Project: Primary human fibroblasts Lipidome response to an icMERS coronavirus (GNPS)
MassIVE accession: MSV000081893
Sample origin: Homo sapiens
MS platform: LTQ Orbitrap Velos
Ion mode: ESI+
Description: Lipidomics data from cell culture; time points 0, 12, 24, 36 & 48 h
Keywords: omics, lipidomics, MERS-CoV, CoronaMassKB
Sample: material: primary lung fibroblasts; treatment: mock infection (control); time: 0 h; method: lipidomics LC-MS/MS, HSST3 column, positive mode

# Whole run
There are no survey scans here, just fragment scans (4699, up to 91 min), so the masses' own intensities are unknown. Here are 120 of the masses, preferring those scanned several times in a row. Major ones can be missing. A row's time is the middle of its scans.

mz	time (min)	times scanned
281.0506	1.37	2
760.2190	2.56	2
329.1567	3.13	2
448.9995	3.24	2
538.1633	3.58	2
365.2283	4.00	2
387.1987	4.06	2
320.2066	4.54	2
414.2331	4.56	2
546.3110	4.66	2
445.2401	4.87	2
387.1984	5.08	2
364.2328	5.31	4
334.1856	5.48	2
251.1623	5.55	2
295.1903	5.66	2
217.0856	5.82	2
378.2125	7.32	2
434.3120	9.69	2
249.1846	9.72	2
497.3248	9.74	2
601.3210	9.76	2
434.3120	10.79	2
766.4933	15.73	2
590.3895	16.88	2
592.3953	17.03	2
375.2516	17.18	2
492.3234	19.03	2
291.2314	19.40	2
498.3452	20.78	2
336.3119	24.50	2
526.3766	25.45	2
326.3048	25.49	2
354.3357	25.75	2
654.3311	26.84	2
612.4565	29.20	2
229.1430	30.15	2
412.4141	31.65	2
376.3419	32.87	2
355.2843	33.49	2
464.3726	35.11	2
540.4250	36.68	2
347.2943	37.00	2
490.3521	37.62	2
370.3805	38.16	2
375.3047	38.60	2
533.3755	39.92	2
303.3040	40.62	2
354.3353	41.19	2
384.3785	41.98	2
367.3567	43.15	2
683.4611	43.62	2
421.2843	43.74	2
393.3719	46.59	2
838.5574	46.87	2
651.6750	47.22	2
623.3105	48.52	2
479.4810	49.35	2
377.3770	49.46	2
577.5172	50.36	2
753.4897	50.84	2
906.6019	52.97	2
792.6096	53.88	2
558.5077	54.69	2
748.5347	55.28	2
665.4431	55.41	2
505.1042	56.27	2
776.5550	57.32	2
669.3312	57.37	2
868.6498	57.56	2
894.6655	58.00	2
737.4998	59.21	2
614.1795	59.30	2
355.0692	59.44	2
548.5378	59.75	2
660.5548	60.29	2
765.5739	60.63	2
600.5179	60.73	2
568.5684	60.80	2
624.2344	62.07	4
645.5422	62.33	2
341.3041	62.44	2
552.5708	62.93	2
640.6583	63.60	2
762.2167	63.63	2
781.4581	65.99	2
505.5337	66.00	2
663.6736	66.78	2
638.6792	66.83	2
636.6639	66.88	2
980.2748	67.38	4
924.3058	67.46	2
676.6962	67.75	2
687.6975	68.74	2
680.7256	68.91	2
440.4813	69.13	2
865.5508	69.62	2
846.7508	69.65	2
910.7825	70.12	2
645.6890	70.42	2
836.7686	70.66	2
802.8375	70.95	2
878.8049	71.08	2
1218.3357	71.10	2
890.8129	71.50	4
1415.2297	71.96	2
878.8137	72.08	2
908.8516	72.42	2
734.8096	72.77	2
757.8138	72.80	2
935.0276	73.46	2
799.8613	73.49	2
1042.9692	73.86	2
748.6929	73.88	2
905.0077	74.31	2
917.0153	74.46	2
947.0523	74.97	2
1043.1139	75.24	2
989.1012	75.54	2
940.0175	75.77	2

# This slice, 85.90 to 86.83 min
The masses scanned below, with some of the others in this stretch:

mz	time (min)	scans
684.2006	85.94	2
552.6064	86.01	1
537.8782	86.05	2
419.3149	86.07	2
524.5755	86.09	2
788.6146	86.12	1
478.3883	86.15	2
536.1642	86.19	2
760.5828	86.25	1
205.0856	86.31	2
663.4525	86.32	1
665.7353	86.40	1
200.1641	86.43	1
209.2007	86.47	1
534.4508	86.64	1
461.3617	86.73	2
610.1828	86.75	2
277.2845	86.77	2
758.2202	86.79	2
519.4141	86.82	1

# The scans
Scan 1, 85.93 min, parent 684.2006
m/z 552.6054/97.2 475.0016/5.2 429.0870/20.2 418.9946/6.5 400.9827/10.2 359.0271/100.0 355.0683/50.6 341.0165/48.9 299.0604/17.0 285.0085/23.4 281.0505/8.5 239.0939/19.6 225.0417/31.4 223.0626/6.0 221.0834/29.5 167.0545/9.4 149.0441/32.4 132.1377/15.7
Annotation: Reads as siloxane background ion. Confidence 0.95.

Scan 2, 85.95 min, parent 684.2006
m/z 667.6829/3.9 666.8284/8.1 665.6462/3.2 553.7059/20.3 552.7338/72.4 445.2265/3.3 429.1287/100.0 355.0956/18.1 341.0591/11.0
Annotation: Reads as siloxane background ion. A better scan would help confirm this. Confidence 0.93.

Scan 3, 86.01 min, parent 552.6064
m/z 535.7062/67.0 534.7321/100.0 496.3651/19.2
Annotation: Best ion formula, uncertain: C37H78NO+.

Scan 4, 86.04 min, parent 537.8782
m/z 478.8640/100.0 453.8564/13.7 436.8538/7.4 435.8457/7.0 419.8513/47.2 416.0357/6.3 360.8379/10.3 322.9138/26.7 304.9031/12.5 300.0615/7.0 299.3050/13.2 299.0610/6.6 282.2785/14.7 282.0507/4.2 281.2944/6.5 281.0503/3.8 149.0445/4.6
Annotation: Reads as inorganic or metal-containing ion. Confidence 0.80.

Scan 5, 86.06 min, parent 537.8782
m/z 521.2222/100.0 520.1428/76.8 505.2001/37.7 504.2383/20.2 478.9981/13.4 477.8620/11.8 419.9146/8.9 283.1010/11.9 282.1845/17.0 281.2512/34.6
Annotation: Reads as inorganic or metal-containing ion. A better scan would help confirm this. Confidence 0.78.

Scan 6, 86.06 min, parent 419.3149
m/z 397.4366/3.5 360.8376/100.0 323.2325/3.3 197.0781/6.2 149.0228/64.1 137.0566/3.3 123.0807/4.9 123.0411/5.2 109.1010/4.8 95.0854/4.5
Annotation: Ion C26H43O4+, likely [M+H]+ of C26H42O4; structure open.

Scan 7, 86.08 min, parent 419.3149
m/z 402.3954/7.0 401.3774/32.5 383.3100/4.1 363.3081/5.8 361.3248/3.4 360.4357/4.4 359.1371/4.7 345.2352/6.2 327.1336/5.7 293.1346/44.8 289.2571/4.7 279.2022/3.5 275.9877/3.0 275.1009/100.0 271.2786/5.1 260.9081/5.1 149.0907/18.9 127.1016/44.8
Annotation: Best ion formula, uncertain: C26H43O4+. A better scan would help confirm this. Some main peaks are unassigned, so the spectrum may be mixed.

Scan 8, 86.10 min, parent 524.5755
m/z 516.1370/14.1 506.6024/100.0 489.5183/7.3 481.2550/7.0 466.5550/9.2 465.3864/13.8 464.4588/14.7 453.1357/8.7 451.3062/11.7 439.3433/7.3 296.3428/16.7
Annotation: Best ion formula, uncertain: C35H74NO+. A better scan would help confirm this.

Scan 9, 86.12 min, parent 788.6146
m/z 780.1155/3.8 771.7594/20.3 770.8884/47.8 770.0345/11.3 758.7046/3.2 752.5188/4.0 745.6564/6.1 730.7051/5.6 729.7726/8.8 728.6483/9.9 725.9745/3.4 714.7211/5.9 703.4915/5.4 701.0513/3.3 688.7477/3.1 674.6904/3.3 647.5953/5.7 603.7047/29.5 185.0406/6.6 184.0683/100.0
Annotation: Best ion formula, uncertain: C44H87NO8P+. Some main peaks are unassigned, so the spectrum may be mixed.

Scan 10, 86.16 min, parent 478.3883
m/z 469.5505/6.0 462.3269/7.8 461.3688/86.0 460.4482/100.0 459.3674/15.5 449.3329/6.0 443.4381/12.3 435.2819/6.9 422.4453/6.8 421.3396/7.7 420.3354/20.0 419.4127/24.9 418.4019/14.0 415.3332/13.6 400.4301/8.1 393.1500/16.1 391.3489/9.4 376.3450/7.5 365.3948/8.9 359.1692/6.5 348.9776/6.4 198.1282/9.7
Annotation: Best ion formula, uncertain: C29H52NO4+.

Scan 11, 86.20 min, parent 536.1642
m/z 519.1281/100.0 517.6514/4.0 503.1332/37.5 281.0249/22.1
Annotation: Reads as siloxane background ion. A better scan would help confirm this. Confidence 0.93.

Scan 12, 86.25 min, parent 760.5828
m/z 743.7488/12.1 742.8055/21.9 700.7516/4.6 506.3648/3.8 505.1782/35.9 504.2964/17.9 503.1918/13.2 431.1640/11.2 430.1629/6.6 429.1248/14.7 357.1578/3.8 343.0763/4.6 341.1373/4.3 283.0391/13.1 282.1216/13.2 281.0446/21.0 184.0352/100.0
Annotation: Composition C42H83NO8P+; not identified further.

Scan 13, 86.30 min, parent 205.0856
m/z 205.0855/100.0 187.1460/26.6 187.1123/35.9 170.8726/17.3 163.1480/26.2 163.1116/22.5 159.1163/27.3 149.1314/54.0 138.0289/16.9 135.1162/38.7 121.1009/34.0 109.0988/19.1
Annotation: Best ion formula, uncertain: C12H13O3+. A better scan would help confirm this.

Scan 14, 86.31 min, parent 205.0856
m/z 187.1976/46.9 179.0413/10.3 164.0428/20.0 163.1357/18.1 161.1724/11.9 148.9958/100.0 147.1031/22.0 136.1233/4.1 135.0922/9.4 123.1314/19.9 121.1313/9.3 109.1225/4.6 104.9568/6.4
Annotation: Best ion formula, uncertain: C12H13O3+. A better scan would help confirm this. Some main peaks are unassigned, so the spectrum may be mixed.

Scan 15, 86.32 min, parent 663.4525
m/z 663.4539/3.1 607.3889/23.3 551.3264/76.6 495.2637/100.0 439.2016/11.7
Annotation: [M+H]+ of C42H63O4P; probably Tris(2,4-di-tert-butylphenyl)phosphate, CC(C)(C)c1ccc(OP(=O)(Oc2ccc(C(C)(C)C)cc2C(C)(C)C)Oc2ccc(C(C)(C)C)cc2C(C)(C)C)c(C(C)(C)C)c1 or a near isomer. Confidence 0.75. Class: Organic phosphoric acids and derivatives.
Assigned peaks:
  439.2016: C26H32O4P+
  495.2637: C30H40O4P+
  551.3264: C34H48O4P+
  607.3889: C38H56O4P+
  663.4539: C42H64O4P+ (precursor)
Chance of each structure for C42H63O4P [M+H]+:
  Tris(2,4-di-tert-butylphenyl)phosphate, CC(C)(C)c1ccc(OP(=O)(Oc2ccc(C(C)(C)C)cc2C(C)(C)C)Oc2ccc(C(C)(C)C)cc2C(C)(C)C)c(C(C)(C)C)c1, p=0.49
  tris(3,5-ditert-butylphenyl) phosphate, CC(C)(C)c1cc(OP(=O)(Oc2cc(C(C)(C)C)cc(C(C)(C)C)c2)Oc2cc(C(C)(C)C)cc(C(C)(C)C)c2)cc(C(C)(C)C)c1, p=0.04
  none of these, p=0.47

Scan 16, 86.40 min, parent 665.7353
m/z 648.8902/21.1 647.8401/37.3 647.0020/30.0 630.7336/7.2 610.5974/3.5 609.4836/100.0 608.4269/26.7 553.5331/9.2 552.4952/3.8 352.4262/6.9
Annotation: Reads as inorganic or metal-containing ion. A better scan would help confirm this. Confidence 0.67.

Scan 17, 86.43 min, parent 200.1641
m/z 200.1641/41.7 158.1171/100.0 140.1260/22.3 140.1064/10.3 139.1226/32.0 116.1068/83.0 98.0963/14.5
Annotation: Ion C11H22NO2+, likely [M+H]+ of C11H21NO2; structure open. Confidence 0.74.
Assigned peaks:
  98.0963: C6H12N+
  116.1068: C6H14NO+
  140.1064: C8H14NO+
  158.1171: C8H16NO2+
  200.1641: C11H22NO2+ (precursor)

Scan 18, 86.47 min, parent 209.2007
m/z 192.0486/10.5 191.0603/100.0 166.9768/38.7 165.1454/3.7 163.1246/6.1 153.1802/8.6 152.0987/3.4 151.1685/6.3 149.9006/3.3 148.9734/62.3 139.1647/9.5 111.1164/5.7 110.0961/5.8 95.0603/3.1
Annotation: Composition C13H25N2+; not identified further. A better scan would help confirm this. Some main peaks are unassigned, so the spectrum may be mixed.

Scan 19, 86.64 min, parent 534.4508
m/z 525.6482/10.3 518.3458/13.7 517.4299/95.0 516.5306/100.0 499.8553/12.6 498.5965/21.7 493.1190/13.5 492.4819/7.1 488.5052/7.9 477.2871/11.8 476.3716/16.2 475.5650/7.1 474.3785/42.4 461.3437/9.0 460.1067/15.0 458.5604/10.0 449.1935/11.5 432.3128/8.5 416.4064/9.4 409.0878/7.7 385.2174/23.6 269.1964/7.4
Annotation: Best ion formula, uncertain: C33H60NO4+. A better scan would help confirm this.

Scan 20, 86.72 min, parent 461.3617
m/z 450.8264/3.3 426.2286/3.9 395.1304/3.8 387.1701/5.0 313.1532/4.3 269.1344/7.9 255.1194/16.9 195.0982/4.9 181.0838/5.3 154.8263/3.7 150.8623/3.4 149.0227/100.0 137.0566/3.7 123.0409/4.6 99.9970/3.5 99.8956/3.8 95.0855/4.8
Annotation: Best ion formula, uncertain: C29H49O4+. A better scan would help confirm this. Confidence 0.81.
Assigned peaks:
  95.0855: C7H11+
  149.0227: C8H5O3+
Chance of each structure for C29H48O4 [M+H]+:
  1-O-decyl 2-O-undecyl benzene-1,2-dicarboxylate, CCCCCCCCCCCOC(=O)c1ccccc1C(=O)OCCCCCCCCCC, p=0.14
  1-O-decyl 2-O-(9-methyldecyl) benzene-1,2-dicarboxylate, CCCCCCCCCCOC(=O)c1ccccc1C(=O)OCCCCCCCCC(C)C, p=0.06
  2-O-(8-methylnonyl) 1-O-undecyl benzene-1,2-dicarboxylate, CCCCCCCCCCCOC(=O)c1ccccc1C(=O)OCCCCCCCC(C)C, p=0.04
  none of these, p=0.76

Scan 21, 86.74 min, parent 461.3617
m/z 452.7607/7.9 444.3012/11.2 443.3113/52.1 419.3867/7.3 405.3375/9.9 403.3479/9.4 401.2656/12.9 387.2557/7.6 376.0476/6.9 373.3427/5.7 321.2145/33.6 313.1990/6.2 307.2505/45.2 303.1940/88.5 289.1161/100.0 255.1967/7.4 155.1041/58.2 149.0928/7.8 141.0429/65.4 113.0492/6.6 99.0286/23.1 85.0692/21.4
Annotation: Best ion formula, uncertain: C29H49O4+. Some main peaks are unassigned, so the spectrum may be mixed.

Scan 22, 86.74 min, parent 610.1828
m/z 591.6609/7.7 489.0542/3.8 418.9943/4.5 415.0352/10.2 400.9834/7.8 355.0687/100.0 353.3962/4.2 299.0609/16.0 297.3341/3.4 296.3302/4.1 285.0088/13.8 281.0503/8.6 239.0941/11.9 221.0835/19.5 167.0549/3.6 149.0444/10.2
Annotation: Reads as siloxane background ion. Confidence 0.95.

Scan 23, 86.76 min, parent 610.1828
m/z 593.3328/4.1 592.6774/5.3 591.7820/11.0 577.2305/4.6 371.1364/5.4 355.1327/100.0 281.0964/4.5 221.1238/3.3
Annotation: Reads as siloxane background ion. A better scan would help confirm this. Confidence 0.93.

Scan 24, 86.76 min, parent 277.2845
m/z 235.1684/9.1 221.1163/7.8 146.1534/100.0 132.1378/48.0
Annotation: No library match. Formula: undetermined. Fragments with one fitting formula: 146.1534 C8H20NO+, 132.1378 C7H18NO+.

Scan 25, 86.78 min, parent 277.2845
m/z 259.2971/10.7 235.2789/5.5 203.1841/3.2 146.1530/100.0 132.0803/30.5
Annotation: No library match. Formula: undetermined. Fragments with one fitting formula: 146.1530 C8H20NO+.

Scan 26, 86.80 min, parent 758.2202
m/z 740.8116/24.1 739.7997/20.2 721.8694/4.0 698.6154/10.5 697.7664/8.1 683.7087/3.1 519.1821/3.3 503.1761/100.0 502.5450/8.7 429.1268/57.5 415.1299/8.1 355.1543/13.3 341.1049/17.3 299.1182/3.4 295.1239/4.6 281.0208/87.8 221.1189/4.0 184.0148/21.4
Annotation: Reads as siloxane background ion. A better scan would help confirm this. Confidence 0.93.

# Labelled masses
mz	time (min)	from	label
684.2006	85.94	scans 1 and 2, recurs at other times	probably a siloxane background ion (perhaps background, or a peak's tail)
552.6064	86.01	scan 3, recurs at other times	tentatively C37H78NO+ (perhaps background, or a peak's tail)
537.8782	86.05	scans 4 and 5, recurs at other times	probably an inorganic or metal-containing ion (perhaps background, or a peak's tail)
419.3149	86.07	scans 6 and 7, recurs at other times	probably C26H42O4 [M+H]+ (perhaps background, or a peak's tail)
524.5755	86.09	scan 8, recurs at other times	tentatively C35H74NO+ (perhaps background, or a peak's tail)
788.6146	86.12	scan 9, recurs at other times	tentatively C44H87NO8P+ (the spectrum may be mixed) (perhaps background, or a peak's tail)
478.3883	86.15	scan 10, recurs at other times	tentatively C29H52NO4+ (perhaps background, or a peak's tail)
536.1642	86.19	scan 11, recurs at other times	probably a siloxane background ion (perhaps background, or a peak's tail)
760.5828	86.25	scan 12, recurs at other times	probably C42H83NO8P+ (perhaps background, or a peak's tail)
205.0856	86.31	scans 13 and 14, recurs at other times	tentatively C12H13O3+ (perhaps background, or a peak's tail)
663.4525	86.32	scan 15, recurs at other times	likely Tris(2,4-di-tert-butylphenyl)phosphate or an isomer, C42H63O4P [M+H]+, usually a lab contaminant (perhaps background, or a peak's tail)
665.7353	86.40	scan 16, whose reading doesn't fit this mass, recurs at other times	no label (perhaps background, or a peak's tail)
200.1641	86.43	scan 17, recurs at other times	probably C11H21NO2 [M+H]+ (perhaps background, or a peak's tail)
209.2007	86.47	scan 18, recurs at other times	probably C13H25N2+ (the spectrum may be mixed) (perhaps background, or a peak's tail)
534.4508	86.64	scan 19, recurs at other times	tentatively C33H60NO4+ (perhaps background, or a peak's tail)
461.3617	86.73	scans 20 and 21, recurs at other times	tentatively C29H49O4+ (perhaps background, or a peak's tail)
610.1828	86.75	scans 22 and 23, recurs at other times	probably a siloxane background ion (perhaps background, or a peak's tail)
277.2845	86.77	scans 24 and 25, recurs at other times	no label (perhaps background, or a peak's tail)
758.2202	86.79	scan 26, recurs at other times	probably a siloxane background ion (perhaps background, or a peak's tail)
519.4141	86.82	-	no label